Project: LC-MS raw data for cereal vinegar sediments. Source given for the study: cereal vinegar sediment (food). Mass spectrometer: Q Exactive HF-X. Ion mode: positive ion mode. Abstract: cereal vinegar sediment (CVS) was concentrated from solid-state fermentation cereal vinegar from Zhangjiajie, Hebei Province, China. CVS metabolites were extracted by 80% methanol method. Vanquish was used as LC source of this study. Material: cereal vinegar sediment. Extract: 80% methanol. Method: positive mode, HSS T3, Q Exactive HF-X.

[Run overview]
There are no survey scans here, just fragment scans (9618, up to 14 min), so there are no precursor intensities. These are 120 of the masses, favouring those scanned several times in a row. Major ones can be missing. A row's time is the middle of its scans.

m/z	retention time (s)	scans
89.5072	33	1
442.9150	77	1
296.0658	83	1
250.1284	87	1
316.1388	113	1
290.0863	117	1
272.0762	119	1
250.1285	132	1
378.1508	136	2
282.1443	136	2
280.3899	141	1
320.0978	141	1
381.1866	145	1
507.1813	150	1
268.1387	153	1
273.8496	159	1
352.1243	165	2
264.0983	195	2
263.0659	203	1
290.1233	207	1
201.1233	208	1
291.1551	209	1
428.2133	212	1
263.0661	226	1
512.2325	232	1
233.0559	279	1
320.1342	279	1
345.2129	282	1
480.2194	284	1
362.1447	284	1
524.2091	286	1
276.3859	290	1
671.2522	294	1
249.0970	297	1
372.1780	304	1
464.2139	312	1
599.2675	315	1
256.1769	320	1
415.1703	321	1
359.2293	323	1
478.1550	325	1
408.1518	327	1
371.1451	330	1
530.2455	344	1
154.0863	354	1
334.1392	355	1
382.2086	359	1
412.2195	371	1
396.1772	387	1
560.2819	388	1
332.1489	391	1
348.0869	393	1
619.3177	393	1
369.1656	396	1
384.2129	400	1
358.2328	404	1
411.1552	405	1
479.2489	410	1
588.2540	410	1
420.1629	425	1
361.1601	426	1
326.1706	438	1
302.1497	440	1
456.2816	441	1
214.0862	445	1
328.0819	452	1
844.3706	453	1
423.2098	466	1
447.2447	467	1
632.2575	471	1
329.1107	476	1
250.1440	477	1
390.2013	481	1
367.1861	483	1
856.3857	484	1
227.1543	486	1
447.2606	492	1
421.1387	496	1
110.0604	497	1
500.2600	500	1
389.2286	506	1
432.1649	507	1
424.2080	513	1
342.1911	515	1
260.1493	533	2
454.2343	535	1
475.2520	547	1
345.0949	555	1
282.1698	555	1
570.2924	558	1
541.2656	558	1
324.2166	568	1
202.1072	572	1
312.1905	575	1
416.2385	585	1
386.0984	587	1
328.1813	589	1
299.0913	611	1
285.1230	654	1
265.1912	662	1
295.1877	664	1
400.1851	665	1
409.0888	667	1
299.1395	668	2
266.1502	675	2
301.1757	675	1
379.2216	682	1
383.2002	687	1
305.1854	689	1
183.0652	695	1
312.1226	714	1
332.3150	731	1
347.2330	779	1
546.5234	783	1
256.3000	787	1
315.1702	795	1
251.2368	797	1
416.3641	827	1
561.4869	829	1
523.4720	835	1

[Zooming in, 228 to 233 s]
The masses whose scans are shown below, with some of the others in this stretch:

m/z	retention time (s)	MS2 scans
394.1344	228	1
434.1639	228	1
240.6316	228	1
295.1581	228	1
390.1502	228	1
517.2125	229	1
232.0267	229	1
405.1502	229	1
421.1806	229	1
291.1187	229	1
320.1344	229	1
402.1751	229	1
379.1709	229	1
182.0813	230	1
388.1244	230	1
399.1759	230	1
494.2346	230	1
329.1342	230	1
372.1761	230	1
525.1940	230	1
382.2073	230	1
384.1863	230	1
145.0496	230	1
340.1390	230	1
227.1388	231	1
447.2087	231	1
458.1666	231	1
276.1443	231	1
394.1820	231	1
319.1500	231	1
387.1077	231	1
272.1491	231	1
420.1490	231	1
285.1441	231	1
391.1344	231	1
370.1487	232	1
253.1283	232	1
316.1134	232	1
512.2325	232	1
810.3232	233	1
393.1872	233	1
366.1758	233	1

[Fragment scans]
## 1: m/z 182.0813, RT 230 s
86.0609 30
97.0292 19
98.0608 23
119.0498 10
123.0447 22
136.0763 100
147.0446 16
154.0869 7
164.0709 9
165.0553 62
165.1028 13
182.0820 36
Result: Assigned product ions: 165.0553 C9H9O3+, 136.0763 C8H10NO+, 98.0608 C5H8NO+, 86.0609 C4H8NO+. Ion formula C9H12NO3+; adduct and structure open. Class: Carboxylic acids and derivatives.

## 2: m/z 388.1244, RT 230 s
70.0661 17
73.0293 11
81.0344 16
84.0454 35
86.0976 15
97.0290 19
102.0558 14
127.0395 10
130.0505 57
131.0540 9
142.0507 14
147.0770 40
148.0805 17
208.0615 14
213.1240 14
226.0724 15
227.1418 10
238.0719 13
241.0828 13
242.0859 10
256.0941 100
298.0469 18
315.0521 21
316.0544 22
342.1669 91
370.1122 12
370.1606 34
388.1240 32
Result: Losses from the precursor: C6H10O5 to 226.0724, C6H12O6 to 208.0615. Best ion formula, uncertain: C16H22NO10+. This ion alone may not settle the call.

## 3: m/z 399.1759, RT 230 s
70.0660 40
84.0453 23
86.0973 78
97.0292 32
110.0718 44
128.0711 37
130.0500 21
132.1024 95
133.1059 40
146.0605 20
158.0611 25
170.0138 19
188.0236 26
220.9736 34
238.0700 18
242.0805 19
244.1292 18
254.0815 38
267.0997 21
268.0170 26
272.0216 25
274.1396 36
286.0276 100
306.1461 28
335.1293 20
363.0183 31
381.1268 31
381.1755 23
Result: By mass alone: 132.1024 C6H14NO2+, 128.0711 C6H10NO2+, 110.0718 C5H8N3+, 86.0973 C5H12N+, 70.0660 C4H8N+. Often a marker: 110.0718 (histidine immonium), 86.0973 (leucine or isoleucine immonium), 70.0660 (proline immonium); isomers are possible. No confident formula. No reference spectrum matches.

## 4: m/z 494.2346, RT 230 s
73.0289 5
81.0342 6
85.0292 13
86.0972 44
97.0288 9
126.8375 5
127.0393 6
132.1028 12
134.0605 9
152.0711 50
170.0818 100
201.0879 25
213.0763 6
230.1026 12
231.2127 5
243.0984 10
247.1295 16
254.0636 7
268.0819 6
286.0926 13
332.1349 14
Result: By mass alone: 170.0818 C8H12NO3+, 152.0711 C8H10NO2+, 132.1028 C6H14NO2+, 86.0972 C5H12N+, 85.0292 C4H5O2+. Often a marker: 86.0972 (leucine or isoleucine immonium); isomers are possible. Ranked ion formulas (unconfirmed): C20H36N3O11+, score 0.18. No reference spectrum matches.

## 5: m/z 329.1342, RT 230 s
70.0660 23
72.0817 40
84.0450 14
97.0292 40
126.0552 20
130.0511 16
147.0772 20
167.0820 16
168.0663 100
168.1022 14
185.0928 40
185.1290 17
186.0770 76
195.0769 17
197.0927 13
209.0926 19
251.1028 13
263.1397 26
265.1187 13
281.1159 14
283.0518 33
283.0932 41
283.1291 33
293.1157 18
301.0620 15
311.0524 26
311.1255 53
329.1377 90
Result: Best ion formula, uncertain: C14H21N2O7+.

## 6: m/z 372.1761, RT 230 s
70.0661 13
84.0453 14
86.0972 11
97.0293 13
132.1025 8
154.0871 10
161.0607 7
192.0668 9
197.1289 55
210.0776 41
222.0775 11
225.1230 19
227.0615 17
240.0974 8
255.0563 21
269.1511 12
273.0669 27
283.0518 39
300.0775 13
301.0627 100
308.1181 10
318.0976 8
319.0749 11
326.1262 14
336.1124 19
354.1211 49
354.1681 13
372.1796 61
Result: Losses from the precursor: H2O to 354.1681. Assigned product ions: 354.1681 C16H24N3O6+, 326.1262 C15H20NO7+, 210.0776 C10H12NO4+, 197.1289 C10H17N2O2+, 97.0293 C5H5O2+, 84.0453 C4H6NO+. Best ion formula, uncertain: C16H26N3O7+.

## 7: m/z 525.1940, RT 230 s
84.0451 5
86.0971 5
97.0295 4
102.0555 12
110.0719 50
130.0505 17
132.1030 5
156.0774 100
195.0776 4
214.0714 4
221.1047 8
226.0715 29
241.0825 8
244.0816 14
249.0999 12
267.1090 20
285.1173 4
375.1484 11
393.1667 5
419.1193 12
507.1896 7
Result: Ion formula C21H29N6O10+; adduct and structure open. Class: Polypeptides.

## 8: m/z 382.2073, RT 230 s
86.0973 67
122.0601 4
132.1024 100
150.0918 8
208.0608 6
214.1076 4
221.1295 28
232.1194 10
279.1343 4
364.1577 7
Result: By mass alone: 150.0918 C9H12NO+, 132.1024 C6H14NO2+, 86.0973 C5H12N+. Often a marker: 86.0973 (leucine or isoleucine immonium); isomers are possible. No confident formula. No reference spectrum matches.

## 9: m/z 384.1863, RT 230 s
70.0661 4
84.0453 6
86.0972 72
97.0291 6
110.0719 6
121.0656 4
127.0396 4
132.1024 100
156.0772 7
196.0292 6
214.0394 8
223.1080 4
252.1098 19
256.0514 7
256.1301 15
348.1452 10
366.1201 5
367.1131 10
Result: Best ion formula, uncertain: C15H30NO10+. This ion alone may not settle the call.

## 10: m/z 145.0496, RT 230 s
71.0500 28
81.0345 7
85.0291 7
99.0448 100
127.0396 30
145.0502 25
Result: Assigned ions: 127.0396 C6H7O3+, 99.0448 C5H7O2+, 71.0500 C4H7O+. Ion formula C6H9O4+; adduct and structure open.

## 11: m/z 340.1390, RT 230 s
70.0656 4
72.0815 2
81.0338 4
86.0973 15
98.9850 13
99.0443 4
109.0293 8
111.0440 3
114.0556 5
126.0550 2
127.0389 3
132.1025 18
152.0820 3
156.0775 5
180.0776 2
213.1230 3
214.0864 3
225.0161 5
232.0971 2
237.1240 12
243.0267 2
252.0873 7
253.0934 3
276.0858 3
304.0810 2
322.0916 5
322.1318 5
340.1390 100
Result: By mass alone: 156.0775 C6H10N3O2+, 132.1025 C6H14NO2+, 114.0556 C5H8NO2+, 109.0293 C6H5O2+, 86.0973 C5H12N+. Often a marker: 86.0973 (leucine or isoleucine immonium); isomers are possible. No confident formula. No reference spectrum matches.

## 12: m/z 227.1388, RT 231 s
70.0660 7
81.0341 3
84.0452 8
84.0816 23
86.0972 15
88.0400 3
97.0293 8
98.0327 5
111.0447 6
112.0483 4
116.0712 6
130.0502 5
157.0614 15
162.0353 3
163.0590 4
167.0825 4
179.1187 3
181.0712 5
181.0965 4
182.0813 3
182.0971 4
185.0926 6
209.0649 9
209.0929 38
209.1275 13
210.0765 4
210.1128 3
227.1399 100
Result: Losses from the precursor: C3H6 to 185.0926. Best ion formula, uncertain: C11H19N2O3+.

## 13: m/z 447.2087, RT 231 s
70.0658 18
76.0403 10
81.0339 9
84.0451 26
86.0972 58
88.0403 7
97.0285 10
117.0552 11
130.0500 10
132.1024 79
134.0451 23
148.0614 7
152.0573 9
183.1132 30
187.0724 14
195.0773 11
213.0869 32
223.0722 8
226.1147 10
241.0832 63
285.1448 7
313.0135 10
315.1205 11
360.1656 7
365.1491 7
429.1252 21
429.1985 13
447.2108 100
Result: By mass alone: 132.1024 C6H14NO2+, 117.0552 C5H9O3+, 86.0972 C5H12N+, 84.0451 C4H6NO+, 70.0658 C4H8N+. Often a marker: 86.0972 (leucine or isoleucine immonium), 84.0451 (glutamate or glutamine fragment), 70.0658 (proline immonium); isomers are possible. No confident formula. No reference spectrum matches.

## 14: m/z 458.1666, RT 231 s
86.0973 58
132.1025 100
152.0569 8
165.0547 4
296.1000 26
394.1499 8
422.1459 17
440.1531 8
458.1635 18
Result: By mass alone: 132.1025 C6H14NO2+, 86.0973 C5H12N+. Often a marker: 86.0973 (leucine or isoleucine immonium); isomers are possible. No confident formula. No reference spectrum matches.

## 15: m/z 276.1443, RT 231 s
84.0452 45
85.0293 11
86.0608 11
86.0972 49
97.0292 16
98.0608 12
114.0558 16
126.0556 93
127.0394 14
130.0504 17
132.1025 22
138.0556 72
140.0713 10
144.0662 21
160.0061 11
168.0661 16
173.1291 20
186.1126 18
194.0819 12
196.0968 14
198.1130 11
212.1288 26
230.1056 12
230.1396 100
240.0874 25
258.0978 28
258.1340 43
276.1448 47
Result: Losses from the precursor: H2O to 258.1340, CH2O2 to 230.1396, CH2O2 + H2O to 212.1288. Assigned product ions: 258.1340 C12H20NO5+, 230.1396 C11H20NO4+, 138.0556 C7H8NO2+, 126.0556 C6H8NO2+, 86.0972 C5H12N+, 84.0452 C4H6NO+. Tentatively CC(C)CC(NC(C=O)C(O)C(O)C(O)CO)C(=O)O or a related isomer (C12H23NO7, [M+H-H2O]+).
Chance of each structure for C12H23NO7 [M+H-H2O]+:
  CC(C)CC(NC(C=O)C(O)C(O)C(O)CO)C(=O)O (0.22)
  something else (0.78)

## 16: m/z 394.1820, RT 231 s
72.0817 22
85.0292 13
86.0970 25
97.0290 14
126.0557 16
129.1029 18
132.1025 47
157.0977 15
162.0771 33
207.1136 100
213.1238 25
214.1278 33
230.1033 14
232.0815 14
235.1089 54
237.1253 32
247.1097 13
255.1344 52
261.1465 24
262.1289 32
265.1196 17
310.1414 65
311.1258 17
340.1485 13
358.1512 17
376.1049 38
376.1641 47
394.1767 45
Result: By mass alone: 162.0771 C6H12NO4+, 132.1025 C6H14NO2+, 129.1029 C6H13N2O+, 86.0970 C5H12N+, 72.0817 C4H10N+. Often a marker: 86.0970 (leucine or isoleucine immonium); isomers are possible. Ranked ion formulas (unconfirmed): C15H28N3O9+, score 0.20. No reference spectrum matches.

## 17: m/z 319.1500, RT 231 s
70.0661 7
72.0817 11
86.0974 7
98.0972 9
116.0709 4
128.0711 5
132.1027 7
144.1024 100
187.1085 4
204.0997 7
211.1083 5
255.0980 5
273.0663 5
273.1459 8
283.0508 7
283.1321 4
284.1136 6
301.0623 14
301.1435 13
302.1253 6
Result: Assigned ions: 144.1024 C7H14NO2+, 72.0817 C4H10N+. C13H23N2O7+; most likely C13H22N2O7 as [M+H]+. No structure assigned. Class: Carboxylic acids and derivatives.

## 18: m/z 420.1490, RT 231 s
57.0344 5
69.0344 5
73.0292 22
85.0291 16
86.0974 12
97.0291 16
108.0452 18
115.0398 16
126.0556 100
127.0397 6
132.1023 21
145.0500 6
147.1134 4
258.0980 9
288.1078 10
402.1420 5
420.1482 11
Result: Fragment formulas: 126.0556 C6H8NO2+, 73.0292 C3H5O2+. Ion formula C17H26NO11+; adduct and structure open.

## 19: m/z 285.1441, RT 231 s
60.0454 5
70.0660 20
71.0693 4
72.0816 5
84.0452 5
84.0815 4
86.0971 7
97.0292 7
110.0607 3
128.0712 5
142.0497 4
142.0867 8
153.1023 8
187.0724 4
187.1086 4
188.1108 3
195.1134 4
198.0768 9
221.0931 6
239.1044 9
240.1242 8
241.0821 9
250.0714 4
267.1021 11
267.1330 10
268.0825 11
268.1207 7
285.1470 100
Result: Ion formula C13H21N2O5+; adduct and structure open. This ion alone may not settle the call.

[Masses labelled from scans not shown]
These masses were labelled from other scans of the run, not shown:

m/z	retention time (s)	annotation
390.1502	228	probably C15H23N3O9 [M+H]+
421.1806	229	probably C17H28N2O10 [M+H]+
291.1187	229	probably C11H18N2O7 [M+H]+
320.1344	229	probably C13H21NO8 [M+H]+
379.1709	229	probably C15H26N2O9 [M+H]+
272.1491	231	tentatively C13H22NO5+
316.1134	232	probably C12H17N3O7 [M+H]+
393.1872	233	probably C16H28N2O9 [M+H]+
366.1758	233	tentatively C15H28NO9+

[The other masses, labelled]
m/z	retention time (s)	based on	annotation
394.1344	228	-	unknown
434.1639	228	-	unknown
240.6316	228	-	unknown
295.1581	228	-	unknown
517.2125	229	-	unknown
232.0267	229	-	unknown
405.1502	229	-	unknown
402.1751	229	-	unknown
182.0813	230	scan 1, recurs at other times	C9H12NO3+ (perhaps background, or a peak's tail)
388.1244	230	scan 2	tentatively C16H22NO10+
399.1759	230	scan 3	unknown
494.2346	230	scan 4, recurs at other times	unknown (perhaps background, or a peak's tail)
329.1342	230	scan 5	tentatively C14H21N2O7+
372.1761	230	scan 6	tentatively C16H26N3O7+
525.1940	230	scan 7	C21H29N6O10+
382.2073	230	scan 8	unknown
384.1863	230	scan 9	tentatively C15H30NO10+
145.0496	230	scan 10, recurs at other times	C6H9O4+ (perhaps background, or a peak's tail)
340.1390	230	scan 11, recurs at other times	unknown (perhaps background, or a peak's tail)
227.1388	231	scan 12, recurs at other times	tentatively C11H19N2O3+ (perhaps background, or a peak's tail)
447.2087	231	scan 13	unknown
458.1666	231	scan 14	unknown
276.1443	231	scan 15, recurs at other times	tentatively CC(C)CC(NC(C=O)C(O)C(O)C(O)CO)C(=O)O or an isomer, C12H23NO7 [M+H-H2O]+ (perhaps background, or a peak's tail)
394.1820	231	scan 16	unknown
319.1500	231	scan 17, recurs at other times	probably C13H22N2O7 [M+H]+ (perhaps background, or a peak's tail)
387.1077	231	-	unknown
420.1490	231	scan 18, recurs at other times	C17H26NO11+ (perhaps background, or a peak's tail)
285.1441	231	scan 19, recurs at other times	probably C13H21N2O5+ (perhaps background, or a peak's tail)
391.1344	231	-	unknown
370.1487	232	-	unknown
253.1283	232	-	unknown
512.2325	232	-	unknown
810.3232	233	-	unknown